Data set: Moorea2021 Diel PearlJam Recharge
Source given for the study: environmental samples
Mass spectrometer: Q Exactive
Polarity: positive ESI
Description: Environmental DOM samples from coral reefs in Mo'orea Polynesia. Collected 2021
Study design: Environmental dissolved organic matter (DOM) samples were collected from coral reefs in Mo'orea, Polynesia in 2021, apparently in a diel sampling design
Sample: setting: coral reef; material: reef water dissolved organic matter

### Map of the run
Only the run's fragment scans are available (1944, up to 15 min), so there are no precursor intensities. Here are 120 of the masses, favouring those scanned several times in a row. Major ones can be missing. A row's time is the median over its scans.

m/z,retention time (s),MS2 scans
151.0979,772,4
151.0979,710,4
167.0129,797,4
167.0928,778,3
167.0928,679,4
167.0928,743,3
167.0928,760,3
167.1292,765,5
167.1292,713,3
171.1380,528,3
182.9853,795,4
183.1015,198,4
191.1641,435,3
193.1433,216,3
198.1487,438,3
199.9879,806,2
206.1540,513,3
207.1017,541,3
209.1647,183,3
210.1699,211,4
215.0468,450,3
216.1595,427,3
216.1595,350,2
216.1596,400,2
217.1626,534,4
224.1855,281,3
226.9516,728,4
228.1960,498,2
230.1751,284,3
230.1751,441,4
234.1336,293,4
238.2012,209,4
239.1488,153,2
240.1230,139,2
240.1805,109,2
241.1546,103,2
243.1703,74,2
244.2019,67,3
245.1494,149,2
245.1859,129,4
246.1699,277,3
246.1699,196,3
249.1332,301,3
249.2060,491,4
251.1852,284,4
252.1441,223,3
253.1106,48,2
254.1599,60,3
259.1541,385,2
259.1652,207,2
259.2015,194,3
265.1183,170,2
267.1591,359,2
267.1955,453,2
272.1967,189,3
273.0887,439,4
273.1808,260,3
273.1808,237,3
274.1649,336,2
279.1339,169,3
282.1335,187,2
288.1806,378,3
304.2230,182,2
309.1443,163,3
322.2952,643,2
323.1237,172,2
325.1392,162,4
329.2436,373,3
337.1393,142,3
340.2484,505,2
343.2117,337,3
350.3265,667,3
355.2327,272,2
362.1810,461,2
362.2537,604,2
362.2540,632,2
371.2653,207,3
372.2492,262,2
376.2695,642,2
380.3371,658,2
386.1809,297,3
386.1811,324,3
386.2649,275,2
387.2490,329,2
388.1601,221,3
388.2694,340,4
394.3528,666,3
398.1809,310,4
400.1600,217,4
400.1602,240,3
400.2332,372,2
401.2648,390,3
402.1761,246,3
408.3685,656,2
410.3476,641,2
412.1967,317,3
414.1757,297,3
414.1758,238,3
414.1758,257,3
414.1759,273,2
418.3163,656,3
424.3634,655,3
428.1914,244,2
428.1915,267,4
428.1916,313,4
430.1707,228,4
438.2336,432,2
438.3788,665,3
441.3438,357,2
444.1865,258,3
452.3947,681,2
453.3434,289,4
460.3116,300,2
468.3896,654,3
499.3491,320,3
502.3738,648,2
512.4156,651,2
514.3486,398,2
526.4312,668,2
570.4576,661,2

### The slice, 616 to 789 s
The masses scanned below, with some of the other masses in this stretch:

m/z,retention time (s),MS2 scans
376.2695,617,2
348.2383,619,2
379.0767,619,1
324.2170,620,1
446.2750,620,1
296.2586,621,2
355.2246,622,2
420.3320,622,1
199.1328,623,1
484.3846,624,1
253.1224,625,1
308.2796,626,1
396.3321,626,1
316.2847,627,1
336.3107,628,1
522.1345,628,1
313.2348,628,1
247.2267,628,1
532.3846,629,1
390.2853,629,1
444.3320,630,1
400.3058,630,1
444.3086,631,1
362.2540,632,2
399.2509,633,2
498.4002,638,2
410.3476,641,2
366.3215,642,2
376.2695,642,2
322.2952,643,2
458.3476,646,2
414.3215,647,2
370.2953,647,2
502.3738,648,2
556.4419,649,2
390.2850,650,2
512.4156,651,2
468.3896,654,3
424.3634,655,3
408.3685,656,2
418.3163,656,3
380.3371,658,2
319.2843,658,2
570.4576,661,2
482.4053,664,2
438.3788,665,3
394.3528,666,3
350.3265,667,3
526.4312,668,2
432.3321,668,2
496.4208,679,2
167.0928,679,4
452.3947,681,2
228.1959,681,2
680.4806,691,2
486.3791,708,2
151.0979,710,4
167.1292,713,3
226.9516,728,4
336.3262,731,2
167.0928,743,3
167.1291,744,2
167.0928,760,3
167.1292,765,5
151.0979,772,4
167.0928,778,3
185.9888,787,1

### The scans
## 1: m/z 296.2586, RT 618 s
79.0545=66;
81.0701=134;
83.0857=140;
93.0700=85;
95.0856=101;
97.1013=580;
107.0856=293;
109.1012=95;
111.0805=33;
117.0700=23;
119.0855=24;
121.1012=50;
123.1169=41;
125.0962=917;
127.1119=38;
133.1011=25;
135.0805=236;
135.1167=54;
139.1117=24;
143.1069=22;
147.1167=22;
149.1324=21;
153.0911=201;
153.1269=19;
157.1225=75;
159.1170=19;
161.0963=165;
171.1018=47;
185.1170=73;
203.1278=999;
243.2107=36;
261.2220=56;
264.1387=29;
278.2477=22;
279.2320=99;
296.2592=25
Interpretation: The ion is C18H34NO2+.
Fragment ions:
- 296.2592 C18H34NO2+ precursor
- 279.2320 C18H31O2+ (loss of NH3)
- 261.2220 C18H29O+ (loss of H2O + NH3)
- 161.0963 C11H13O+
- 157.1225 C9H17O2+
- 153.0911 C9H13O2+
- 135.1167 C10H15+
- 135.0805 C9H11O+
- 125.0962 C8H13O+
- 123.1169 C9H15+
- 121.1012 C9H13+
- 109.1012 C8H13+
- 107.0856 C8H11+
- 97.1013 C7H13+
- 95.0856 C7H11+
- 93.0700 C7H9+
- 83.0857 C6H11+
- 81.0701 C6H9+
- 79.0545 C6H7+

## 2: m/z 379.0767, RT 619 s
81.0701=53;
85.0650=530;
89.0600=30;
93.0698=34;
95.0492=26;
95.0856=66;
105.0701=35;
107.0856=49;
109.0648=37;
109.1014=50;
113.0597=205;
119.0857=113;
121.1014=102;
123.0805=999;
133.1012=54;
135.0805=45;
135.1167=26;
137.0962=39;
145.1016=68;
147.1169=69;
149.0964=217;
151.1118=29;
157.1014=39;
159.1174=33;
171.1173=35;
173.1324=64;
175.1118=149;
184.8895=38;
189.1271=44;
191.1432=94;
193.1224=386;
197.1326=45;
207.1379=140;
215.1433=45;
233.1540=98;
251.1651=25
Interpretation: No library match. Formula candidates: C19H20ClO4S+, score 0.12. Low-mass fragments fit 173.1324 C13H17+, 149.0964 C10H13O+, 147.1169 C11H15+, 145.1016 C11H13+, 133.1012 C10H13+, 123.0805 C8H11O+, 121.1014 C9H13+, 119.0857 C9H11+, 113.0597 C6H9O2+, 109.1014 C8H13+, 95.0856 C7H11+, 85.0650 C5H9O+, 81.0701 C6H9+.

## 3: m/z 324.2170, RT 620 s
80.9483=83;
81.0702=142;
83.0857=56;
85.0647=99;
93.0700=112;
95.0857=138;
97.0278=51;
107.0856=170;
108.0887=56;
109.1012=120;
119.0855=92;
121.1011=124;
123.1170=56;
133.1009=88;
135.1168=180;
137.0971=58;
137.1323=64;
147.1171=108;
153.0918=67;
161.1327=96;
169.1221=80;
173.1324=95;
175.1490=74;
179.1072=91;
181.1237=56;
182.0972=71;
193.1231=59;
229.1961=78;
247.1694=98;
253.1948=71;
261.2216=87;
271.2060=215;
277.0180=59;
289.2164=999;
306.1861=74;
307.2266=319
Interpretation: Ion formula probably C18H30NO4+. Another ion of the same compound would help confirm this.

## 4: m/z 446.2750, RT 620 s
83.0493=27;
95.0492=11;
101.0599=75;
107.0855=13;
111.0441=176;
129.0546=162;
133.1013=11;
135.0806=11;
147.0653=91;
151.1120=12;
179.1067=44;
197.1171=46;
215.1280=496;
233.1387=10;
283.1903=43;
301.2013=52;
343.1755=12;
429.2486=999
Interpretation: Tentatively CC1(C)COC(=O)CCCCC(=O)OCC(C)(C)COC(=O)CCCCC(=O)OC1 (C22H36O8, [M+NH4]+).
Chance of each structure for C22H36O8 [M+NH4]+:
- CC1(C)COC(=O)CCCCC(=O)OCC(C)(C)COC(=O)CCCCC(=O)OC1 (0.66)
- none of these (0.34)
Fragment ions:
- 429.2486 C22H37O8+ (loss of NH3)
- 301.2013 C16H29O5+
- 283.1903 C16H27O4+
- 215.1280 C11H19O4+
- 197.1171 C11H17O3+
- 179.1067 C11H15O2+
- 147.0653 C6H11O4+
- 129.0546 C6H9O3+
- 111.0441 C6H7O2+
- 101.0599 C5H9O2+

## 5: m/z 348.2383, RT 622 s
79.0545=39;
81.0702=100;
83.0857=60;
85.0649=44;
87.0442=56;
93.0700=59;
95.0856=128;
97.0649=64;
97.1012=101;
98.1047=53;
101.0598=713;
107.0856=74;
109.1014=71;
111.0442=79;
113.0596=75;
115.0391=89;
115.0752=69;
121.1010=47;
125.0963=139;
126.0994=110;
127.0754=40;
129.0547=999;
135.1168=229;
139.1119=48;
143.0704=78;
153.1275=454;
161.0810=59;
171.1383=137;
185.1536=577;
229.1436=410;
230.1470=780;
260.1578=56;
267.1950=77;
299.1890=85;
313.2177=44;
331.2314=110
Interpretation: Ion formula probably C17H34NO6+.
Fragment ions:
- 267.1950 C16H27O3+
- 229.1436 C12H21O4+
- 185.1536 C11H21O2+
- 171.1383 C10H19O2+
- 161.0810 C7H13O4+
- 153.1275 C10H17O+
- 143.0704 C7H11O3+
- 139.1119 C9H15O+
- 135.1168 C10H15+
- 129.0547 C6H9O3+
- 127.0754 C7H11O2+
- 125.0963 C8H13O+
- 121.1010 C9H13+
- 115.0752 C6H11O2+
- 115.0391 C5H7O3+
- 113.0596 C6H9O2+
- 111.0442 C6H7O2+
- 109.1014 C8H13+
- 107.0856 C8H11+
- 101.0598 C5H9O2+
- 97.1012 C7H13+
- 97.0649 C6H9O+
- 95.0856 C7H11+
- 93.0700 C7H9+
- 87.0442 C4H7O2+
- 85.0649 C5H9O+
- 83.0857 C6H11+
- 81.0702 C6H9+

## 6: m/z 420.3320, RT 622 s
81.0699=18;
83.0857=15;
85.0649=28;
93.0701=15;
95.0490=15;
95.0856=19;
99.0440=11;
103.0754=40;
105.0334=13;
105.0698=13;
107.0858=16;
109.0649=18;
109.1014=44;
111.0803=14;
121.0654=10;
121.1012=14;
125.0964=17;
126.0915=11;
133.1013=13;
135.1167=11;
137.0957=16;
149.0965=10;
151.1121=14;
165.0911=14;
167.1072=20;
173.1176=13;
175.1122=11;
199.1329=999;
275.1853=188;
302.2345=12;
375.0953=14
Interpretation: Ion formula probably C22H46NO6+. Another ion of the same compound would help confirm this.
Fragment ions:
- 275.1853 C14H27O5+
- 199.1329 C11H19O3+
- 109.1014 C8H13+

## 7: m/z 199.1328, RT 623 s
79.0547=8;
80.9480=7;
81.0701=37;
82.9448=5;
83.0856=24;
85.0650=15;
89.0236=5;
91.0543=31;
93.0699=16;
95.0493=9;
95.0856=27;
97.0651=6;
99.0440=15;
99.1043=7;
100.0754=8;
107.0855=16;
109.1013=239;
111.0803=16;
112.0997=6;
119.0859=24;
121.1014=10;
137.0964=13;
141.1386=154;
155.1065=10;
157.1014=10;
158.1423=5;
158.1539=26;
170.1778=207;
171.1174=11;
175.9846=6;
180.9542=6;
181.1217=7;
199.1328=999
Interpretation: The ion is C11H19O3+.

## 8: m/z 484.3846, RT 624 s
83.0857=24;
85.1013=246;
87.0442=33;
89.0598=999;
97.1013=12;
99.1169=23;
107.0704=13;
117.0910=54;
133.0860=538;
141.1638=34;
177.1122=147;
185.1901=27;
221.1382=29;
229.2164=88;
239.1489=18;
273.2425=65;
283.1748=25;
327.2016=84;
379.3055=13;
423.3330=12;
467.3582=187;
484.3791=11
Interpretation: [M+NH4]+ of C24H50O8; a weak lead is CCCCCCCCCCOCCOCCOCCOCCOCCOCCOCCO or something close to it.
Fragment ions:
- 484.3791 C24H54NO8+ precursor
- 467.3582 C24H51O8+ (loss of NH3)
- 327.2016 C14H31O8+
- 229.2164 C14H29O2+
- 177.1122 C8H17O4+
- 133.0860 C6H13O3+
- 117.0910 C6H13O2+
- 89.0598 C4H9O2+
- 85.1013 C6H13+

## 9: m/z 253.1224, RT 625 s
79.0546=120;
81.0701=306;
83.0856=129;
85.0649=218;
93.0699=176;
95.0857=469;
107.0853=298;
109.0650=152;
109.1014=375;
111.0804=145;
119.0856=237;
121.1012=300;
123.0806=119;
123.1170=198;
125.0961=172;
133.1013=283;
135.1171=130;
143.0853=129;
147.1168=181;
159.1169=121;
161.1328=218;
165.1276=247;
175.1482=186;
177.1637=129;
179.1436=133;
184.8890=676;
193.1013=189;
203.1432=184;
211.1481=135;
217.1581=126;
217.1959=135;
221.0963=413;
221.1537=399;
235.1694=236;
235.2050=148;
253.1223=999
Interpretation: Ion formula probably C17H17O2+.

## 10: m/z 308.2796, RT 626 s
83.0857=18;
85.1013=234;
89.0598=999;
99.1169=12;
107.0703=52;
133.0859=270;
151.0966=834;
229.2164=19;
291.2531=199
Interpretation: [M+NH4]+ of C16H34O4; a weak lead is 2-[2-(2-decoxyethoxy)ethoxy]ethanol, CCCCCCCCCCOCCOCCOCCO or something close to it.
Fragment ions:
- 291.2531 C16H35O4+ (loss of NH3)
- 151.0966 C6H15O4+
- 107.0703 C4H11O3+
- 85.1013 C6H13+

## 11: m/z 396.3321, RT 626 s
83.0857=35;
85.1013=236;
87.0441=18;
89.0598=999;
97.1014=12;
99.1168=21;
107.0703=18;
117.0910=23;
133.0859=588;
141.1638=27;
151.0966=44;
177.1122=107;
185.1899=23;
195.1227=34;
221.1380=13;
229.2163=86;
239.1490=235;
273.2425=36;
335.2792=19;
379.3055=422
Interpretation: [M+NH4]+ of C20H42O6; a weak lead is 2-[2-[2-[2-(2-decoxyethoxy)ethoxy]ethoxy]ethoxy]ethanol, CCCCCCCCCCOCCOCCOCCOCCOCCO or something close to it.
Fragment ions:
- 379.3055 C20H43O6+ (loss of NH3)
- 239.1490 C10H23O6+
- 177.1122 C8H17O4+
- 151.0966 C6H15O4+
- 133.0859 C6H13O3+
- 89.0598 C4H9O2+
- 85.1013 C6H13+

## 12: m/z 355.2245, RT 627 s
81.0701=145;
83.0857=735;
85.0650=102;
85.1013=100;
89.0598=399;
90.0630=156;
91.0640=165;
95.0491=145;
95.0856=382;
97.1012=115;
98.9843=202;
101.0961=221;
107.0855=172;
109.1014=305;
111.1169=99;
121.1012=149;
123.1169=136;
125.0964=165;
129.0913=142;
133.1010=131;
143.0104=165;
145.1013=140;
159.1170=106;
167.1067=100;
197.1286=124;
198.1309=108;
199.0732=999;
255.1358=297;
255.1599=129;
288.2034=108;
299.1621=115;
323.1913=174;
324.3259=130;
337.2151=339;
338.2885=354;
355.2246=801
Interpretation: Ion formula probably C21H32NaO3+. A better scan would help confirm this.
Fragment ions:
- 355.2246 C21H32NaO3+ precursor
- 337.2151 C21H30NaO2+ (loss of H2O)
- 299.1621 C17H24NaO3+ (loss of C4H8)
- 255.1358 C15H20NaO2+
- 199.0732 C11H12NaO2+
- 167.1067 C10H15O2+
- 159.1170 C12H15+
- 145.1013 C11H13+
- 143.0104 C7H4NaO2+
- 133.1010 C10H13+
- 129.0913 C7H13O2+
- 125.0964 C8H13O+
- 123.1169 C9H15+
- 121.1012 C9H13+
- 111.1169 C8H15+
- 109.1014 C8H13+
- 107.0855 C8H11+
- 101.0961 C6H13O+
- 97.1012 C7H13+
- 95.0856 C7H11+
- 95.0491 C6H7O+
- 85.1013 C6H13+
- 85.0650 C5H9O+
- 83.0857 C6H11+
- 81.0701 C6H9+

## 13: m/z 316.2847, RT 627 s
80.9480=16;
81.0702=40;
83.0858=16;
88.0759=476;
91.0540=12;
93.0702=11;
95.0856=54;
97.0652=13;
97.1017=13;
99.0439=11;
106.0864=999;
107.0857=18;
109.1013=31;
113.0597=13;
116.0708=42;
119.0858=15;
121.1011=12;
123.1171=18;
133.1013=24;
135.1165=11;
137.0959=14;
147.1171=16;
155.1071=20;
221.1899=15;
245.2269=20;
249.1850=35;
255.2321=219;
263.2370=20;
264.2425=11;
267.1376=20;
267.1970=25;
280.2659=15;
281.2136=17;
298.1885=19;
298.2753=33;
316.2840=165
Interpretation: [M+H]+ of C18H37NO3; a weak lead is N,N-bis(2-hydroxyethyl)tetradecanamide, CCCCCCCCCCCCCC(=O)N(CCO)CCO or something close to it.
Fragment ions:
- 316.2840 C18H38NO3+ precursor
- 255.2321 C16H31O2+ (loss of C2H7NO)
- 116.0708 C5H10NO2+
- 106.0864 C4H12NO2+
- 95.0856 C7H11+
- 88.0759 C4H10NO+
- 81.0702 C6H9+

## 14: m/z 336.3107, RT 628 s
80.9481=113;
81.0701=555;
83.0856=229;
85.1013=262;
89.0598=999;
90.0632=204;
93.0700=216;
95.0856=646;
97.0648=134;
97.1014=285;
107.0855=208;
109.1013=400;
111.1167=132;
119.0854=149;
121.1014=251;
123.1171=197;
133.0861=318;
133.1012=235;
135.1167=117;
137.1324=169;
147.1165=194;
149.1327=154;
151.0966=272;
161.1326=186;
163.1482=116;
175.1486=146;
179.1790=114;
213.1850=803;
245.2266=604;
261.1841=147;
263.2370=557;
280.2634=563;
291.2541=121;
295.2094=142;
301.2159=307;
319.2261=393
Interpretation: Likely formula C18H38O4 ([M+NH4]+, ion C18H42NO4+).
Fragment ions:
- 291.2541 C16H35O4+ (loss of C2H7N)
- 179.1790 C13H23+
- 175.1486 C13H19+
- 163.1482 C12H19+
- 161.1326 C12H17+
- 151.0966 C6H15O4+
- 149.1327 C11H17+
- 147.1165 C11H15+
- 137.1324 C10H17+
- 135.1167 C10H15+
- 133.1012 C10H13+
- 123.1171 C9H15+
- 121.1014 C9H13+
- 119.0854 C9H11+
- 111.1167 C8H15+
- 109.1013 C8H13+
- 107.0855 C8H11+
- 97.1014 C7H13+
- 97.0648 C6H9O+
- 95.0856 C7H11+
- 93.0700 C7H9+
- 85.1013 C6H13+
- 83.0856 C6H11+
- 81.0701 C6H9+

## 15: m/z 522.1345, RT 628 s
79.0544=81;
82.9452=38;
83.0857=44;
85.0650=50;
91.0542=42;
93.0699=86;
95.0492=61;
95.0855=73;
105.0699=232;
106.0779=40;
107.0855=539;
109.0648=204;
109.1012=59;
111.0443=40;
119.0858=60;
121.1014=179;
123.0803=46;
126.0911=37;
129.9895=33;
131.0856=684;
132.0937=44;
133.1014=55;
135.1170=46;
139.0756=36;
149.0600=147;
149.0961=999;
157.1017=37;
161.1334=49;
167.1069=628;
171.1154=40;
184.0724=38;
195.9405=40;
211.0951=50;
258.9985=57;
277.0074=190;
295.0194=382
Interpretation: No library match. Formula: undetermined. Low-mass fragments fit 167.1069 C10H15O2+, 149.0961 C10H13O+, 133.1014 C10H13+, 131.0856 C10H11+, 121.1014 C9H13+, 119.0858 C9H11+, 109.1012 C8H13+, 109.0648 C7H9O+, 107.0855 C8H11+, 105.0699 C8H9+, 95.0855 C7H11+, 95.0492 C6H7O+, 93.0699 C7H9+, 79.0544 C6H7+.

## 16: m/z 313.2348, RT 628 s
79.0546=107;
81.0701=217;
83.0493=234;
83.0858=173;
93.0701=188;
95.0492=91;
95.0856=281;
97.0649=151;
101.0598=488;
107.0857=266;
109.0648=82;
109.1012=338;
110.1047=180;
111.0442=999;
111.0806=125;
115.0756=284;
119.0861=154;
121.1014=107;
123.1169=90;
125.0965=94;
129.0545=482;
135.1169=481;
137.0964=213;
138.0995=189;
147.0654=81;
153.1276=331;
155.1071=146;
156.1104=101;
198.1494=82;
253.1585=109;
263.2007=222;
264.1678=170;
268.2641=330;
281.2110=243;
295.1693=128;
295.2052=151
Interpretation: Appears at about the same time as scan 10, and the two masses fit one molecule, C16H34O4, as [M+NH4]+ there and [M+Na]+ here. Without that clue: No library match. Formula: undetermined. Low-mass fragments fit 111.0806 C7H11O+, 111.0442 C6H7O2+, 109.1012 C8H13+, 109.0648 C7H9O+, 107.0857 C8H11+, 101.0598 C5H9O2+, 97.0649 C6H9O+, 95.0856 C7H11+, 95.0492 C6H7O+, 93.0701 C7H9+, 83.0858 C6H11+, 83.0493 C5H7O+, 81.0701 C6H9+, 79.0546 C6H7+.

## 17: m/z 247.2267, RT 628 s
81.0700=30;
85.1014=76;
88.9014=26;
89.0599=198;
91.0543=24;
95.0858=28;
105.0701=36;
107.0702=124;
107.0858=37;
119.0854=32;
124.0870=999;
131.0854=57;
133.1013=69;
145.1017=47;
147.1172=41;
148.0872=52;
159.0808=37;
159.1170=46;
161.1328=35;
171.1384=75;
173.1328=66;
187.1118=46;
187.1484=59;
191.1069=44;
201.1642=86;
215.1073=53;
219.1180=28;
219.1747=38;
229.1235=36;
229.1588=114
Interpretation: Likely formula C14H30O3 ([M+H]+, ion C14H31O3+).

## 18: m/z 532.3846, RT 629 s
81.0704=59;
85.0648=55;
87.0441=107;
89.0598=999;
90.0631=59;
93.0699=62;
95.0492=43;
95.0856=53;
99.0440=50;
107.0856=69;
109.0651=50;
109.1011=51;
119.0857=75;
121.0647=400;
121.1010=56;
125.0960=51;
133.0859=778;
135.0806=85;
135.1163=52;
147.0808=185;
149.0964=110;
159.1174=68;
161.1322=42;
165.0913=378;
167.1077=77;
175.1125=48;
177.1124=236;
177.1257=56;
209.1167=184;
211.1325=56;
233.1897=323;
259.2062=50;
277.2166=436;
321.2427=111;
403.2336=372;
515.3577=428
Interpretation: [M+NH4]+ of C28H50O8, probably CC(C)(C)CC(C)(C)c1ccc(OCCOCCOCCOCCOCCOCCOCCO)cc1.
Chance of each structure for C28H50O8 [M+NH4]+:
- CC(C)(C)CC(C)(C)c1ccc(OCCOCCOCCOCCOCCOCCOCCO)cc1 (0.76)
- none of these (0.24)
Fragment ions:
- 515.3577 C28H51O8+ (loss of NH3)
- 403.2336 C20H35O8+ from *c1ccc(OCCOCCOCCOCCOCCOCCOCCO)cc1
- 277.2166 C18H29O2+ from *CCOCCOc1ccc(C(C)(C)CC(C)(C)C)cc1
- 259.2062 C18H27O+
- 233.1897 C16H25O+ from *CCOc1ccc(C(C)(C)CC(C)(C)C)cc1
- 211.1325 C12H19O3+
- 209.1167 C12H17O3+
- 175.1125 C12H15O+
- 167.1077 C10H15O2+
- 165.0913 C10H13O2+
- 161.1322 C12H17+
- 159.1174 C12H15+
- 149.0964 C10H13O+
- 147.0808 C10H11O+
- 135.1163 C10H15+
- 135.0806 C9H11O+
- 125.0960 C8H13O+
- 121.1010 C9H13+
- 121.0647 C8H9O+
- 119.0857 C9H11+
- 109.1011 C8H13+
- 109.0651 C7H9O+
- 107.0856 C8H11+
- 99.0440 C5H7O2+
- 95.0856 C7H11+
- 95.0492 C6H7O+
- 93.0699 C7H9+
- 87.0441 C4H7O2+
- 85.0648 C5H9O+
- 81.0704 C6H9+

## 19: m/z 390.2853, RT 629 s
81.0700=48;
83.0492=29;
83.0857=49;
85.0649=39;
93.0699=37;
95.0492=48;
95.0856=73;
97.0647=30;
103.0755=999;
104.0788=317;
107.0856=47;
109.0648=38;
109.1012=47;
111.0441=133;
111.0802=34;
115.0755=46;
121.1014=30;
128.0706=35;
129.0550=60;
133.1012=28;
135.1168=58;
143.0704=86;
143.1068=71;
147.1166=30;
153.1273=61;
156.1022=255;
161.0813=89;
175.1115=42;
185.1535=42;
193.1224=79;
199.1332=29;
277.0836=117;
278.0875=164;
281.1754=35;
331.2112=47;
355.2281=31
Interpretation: Ion formula probably C20H40NO6+.
Fragment ions:
- 331.2112 C17H31O6+ (loss of C3H9N)
- 193.1224 C12H17O2+
- 185.1535 C11H21O2+
- 175.1115 C12H15O+
- 161.0813 C7H13O4+
- 156.1022 C8H14NO2+
- 153.1273 C10H17O+
- 143.1068 C8H15O2+
- 143.0704 C7H11O3+
- 135.1168 C10H15+
- 129.0550 C6H9O3+
- 115.0755 C6H11O2+
- 111.0441 C6H7O2+
- 109.1012 C8H13+
- 107.0856 C8H11+
- 103.0755 C5H11O2+
- 95.0856 C7H11+
- 95.0492 C6H7O+
- 83.0857 C6H11+
- 81.0700 C6H9+

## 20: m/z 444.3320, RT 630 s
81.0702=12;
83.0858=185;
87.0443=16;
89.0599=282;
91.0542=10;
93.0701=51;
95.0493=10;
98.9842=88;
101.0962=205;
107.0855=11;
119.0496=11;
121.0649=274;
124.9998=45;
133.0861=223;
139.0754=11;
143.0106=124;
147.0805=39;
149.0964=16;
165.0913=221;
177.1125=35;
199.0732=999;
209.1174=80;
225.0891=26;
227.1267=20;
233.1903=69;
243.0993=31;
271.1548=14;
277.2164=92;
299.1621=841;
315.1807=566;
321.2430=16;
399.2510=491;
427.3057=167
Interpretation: The ion is C24H46NO6+. Some main peaks are unassigned, so the spectrum may be mixed.

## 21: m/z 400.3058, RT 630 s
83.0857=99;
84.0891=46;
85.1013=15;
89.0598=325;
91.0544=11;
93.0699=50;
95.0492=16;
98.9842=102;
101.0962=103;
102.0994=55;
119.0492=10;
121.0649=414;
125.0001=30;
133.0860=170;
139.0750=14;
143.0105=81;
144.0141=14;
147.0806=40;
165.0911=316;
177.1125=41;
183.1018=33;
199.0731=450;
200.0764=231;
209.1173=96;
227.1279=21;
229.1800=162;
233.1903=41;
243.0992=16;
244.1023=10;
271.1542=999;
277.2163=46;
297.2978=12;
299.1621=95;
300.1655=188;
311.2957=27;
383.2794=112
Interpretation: [M+NH4]+ of C22H38O5; a weak lead is Triton X-45(n=4), CC(C)(C)CC(C)(C)c1ccc(OCCOCCOCCOCCO)cc1 or something close to it.
Chance of each structure for C22H38O5 [M+NH4]+:
- Triton X-45(n=4), CC(C)(C)CC(C)(C)c1ccc(OCCOCCOCCOCCO)cc1 (0.35)
- none of these (0.65)
Fragment ions:
- 383.2794 C22H39O5+ (loss of NH3)
- 271.1542 C14H23O5+
- 229.1800 C13H25O3+
- 209.1173 C12H17O3+
- 165.0911 C10H13O2+
- 147.0806 C10H11O+
- 121.0649 C8H9O+
- 101.0962 C6H13O+
- 93.0699 C7H9+
- 83.0857 C6H11+

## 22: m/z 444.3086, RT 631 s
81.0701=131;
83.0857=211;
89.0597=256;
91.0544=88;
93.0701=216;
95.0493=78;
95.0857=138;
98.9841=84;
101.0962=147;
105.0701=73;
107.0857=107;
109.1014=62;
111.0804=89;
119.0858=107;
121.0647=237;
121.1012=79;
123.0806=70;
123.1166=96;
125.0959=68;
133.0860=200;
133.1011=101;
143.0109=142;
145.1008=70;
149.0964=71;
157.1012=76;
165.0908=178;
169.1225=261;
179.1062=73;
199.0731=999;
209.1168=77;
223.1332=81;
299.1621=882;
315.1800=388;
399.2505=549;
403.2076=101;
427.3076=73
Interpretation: Ion formula probably C20H47NO7P+. A better scan would help confirm this.
Fragment ions:
- 399.2505 C18H40O7P+ (loss of C2H7N)
- 299.1621 C12H28O6P+
- 223.1332 C13H19O3+
- 209.1168 C12H17O3+
- 199.0731 C6H16O5P+
- 179.1062 C11H15O2+
- 169.1225 C10H17O2+
- 165.0908 C10H13O2+
- 157.1012 C12H13+
- 149.0964 C10H13O+
- 145.1008 C11H13+
- 143.0109 C2H8O5P+
- 133.1011 C10H13+
- 133.0860 C6H13O3+
- 125.0959 C8H13O+
- 123.1166 C9H15+
- 123.0806 C8H11O+
- 121.1012 C9H13+
- 121.0647 C8H9O+
- 119.0858 C9H11+
- 111.0804 C7H11O+
- 109.1014 C8H13+
- 107.0857 C8H11+
- 105.0701 C8H9+
- 101.0962 C6H13O+
- 98.9841 H4O4P+
- 95.0857 C7H11+
- 95.0493 C6H7O+
- 93.0701 C7H9+
- 91.0544 C7H7+
- 89.0597 C4H9O2+
- 83.0857 C6H11+
- 81.0701 C6H9+

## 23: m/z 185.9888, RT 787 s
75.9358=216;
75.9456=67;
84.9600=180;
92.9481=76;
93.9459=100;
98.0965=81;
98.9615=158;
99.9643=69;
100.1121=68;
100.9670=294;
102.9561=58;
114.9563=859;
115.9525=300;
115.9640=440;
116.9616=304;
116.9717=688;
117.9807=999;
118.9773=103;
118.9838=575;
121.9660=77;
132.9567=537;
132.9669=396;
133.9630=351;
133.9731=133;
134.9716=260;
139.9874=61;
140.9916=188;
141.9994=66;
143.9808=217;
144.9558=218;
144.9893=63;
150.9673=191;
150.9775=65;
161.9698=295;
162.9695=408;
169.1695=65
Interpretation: Likely inorganic or metal-containing ion.

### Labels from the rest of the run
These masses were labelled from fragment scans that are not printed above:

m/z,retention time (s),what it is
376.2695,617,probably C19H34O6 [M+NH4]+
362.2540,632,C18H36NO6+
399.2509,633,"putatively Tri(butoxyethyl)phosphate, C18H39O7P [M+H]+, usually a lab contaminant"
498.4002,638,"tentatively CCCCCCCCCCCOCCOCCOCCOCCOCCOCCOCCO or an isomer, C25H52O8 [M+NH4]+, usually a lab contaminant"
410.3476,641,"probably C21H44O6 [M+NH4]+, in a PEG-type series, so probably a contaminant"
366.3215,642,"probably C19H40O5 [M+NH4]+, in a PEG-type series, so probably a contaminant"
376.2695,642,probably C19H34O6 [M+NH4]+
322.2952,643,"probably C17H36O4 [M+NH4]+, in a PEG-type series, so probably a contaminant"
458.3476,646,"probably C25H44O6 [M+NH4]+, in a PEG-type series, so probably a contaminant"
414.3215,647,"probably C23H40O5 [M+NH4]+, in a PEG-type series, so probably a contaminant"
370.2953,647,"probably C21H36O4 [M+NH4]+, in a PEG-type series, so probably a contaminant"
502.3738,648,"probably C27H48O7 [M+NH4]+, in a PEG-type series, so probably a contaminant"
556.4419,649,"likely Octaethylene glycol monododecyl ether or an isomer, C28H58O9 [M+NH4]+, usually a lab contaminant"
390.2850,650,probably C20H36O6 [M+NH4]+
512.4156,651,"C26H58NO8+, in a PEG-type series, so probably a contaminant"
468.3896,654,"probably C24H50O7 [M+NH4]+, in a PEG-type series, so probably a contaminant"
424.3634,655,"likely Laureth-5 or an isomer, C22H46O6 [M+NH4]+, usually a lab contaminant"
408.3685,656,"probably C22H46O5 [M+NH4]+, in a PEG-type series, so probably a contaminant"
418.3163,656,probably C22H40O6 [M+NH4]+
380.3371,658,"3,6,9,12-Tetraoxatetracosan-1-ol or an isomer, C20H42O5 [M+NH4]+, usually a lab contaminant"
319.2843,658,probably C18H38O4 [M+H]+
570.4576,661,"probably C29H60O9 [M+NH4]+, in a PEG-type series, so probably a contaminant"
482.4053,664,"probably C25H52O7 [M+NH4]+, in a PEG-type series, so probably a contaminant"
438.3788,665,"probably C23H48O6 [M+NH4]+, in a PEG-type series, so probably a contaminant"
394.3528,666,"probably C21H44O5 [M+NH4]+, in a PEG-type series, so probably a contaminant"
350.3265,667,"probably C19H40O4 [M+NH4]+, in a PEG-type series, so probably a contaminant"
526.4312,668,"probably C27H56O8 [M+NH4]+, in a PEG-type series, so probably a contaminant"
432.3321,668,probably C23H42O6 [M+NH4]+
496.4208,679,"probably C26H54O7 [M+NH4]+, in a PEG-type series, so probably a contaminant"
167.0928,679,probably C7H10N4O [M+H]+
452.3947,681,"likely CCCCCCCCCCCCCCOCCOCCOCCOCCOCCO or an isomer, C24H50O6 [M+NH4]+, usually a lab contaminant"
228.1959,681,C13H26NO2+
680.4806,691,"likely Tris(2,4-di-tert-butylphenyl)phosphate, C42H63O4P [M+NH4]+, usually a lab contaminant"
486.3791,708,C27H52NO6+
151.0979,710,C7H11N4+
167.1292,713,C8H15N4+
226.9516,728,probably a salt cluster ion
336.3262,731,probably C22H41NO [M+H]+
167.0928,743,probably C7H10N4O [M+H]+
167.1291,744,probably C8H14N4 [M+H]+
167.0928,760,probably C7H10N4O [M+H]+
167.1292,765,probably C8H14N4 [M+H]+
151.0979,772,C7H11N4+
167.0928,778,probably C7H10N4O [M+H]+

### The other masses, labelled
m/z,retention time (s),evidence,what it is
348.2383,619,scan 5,tentatively C17H34NO6+
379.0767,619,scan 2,no label
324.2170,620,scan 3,tentatively C18H30NO4+
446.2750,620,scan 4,"tentatively CC1(C)COC(=O)CCCCC(=O)OCC(C)(C)COC(=O)CCCCC(=O)OC1, C22H36O8 [M+NH4]+, usually a lab contaminant"
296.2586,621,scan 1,C18H34NO2+
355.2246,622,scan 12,tentatively C21H32NaO3+
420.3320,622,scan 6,tentatively C22H46NO6+
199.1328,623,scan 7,probably C11H19O3+
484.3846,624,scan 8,"tentatively CCCCCCCCCCOCCOCCOCCOCCOCCOCCOCCO or an isomer, C24H50O8 [M+NH4]+, usually a lab contaminant"
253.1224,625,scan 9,tentatively C17H17O2+
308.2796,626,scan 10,"tentatively 2-[2-(2-decoxyethoxy)ethoxy]ethanol or an isomer, C16H34O4 [M+NH4]+, usually a lab contaminant"
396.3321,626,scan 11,"tentatively 2-[2-[2-[2-(2-decoxyethoxy)ethoxy]ethoxy]ethoxy]ethanol or an isomer, C20H42O6 [M+NH4]+, usually a lab contaminant"
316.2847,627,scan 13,"tentatively N,N-bis(2-hydroxyethyl)tetradecanamide or an isomer, C18H37NO3 [M+H]+, usually a lab contaminant"
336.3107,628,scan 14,"probably C18H38O4 [M+NH4]+, in a PEG-type series, so probably a contaminant"
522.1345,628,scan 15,no label
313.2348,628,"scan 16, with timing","probably [M+Na]+ of the molecule that gives 308.2796 (tentatively 2-[2-(2-decoxyethoxy)ethoxy]ethanol or an isomer), usually a lab contaminant"
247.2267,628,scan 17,probably C14H30O3 [M+H]+
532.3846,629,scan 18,"likely CC(C)(C)CC(C)(C)c1ccc(OCCOCCOCCOCCOCCOCCOCCO)cc1, C28H50O8 [M+NH4]+, usually a lab contaminant"
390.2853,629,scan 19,tentatively C20H40NO6+
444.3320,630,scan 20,probably C24H46NO6+ (the spectrum may be mixed)
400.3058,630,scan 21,"tentatively Triton X-45(n=4) or an isomer, C22H38O5 [M+NH4]+, usually a lab contaminant"
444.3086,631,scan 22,tentatively C20H47NO7P+
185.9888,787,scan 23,probably an inorganic or metal-containing ion

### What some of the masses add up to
- At 626 s, 2 masses probably come from one molecule, tentatively 2-[2-(2-decoxyethoxy)ethoxy]ethanol or an isomer (C16H34O4), usually a lab contaminant: 308.2796 [M+NH4]+ and 313.2348 [M+Na]+.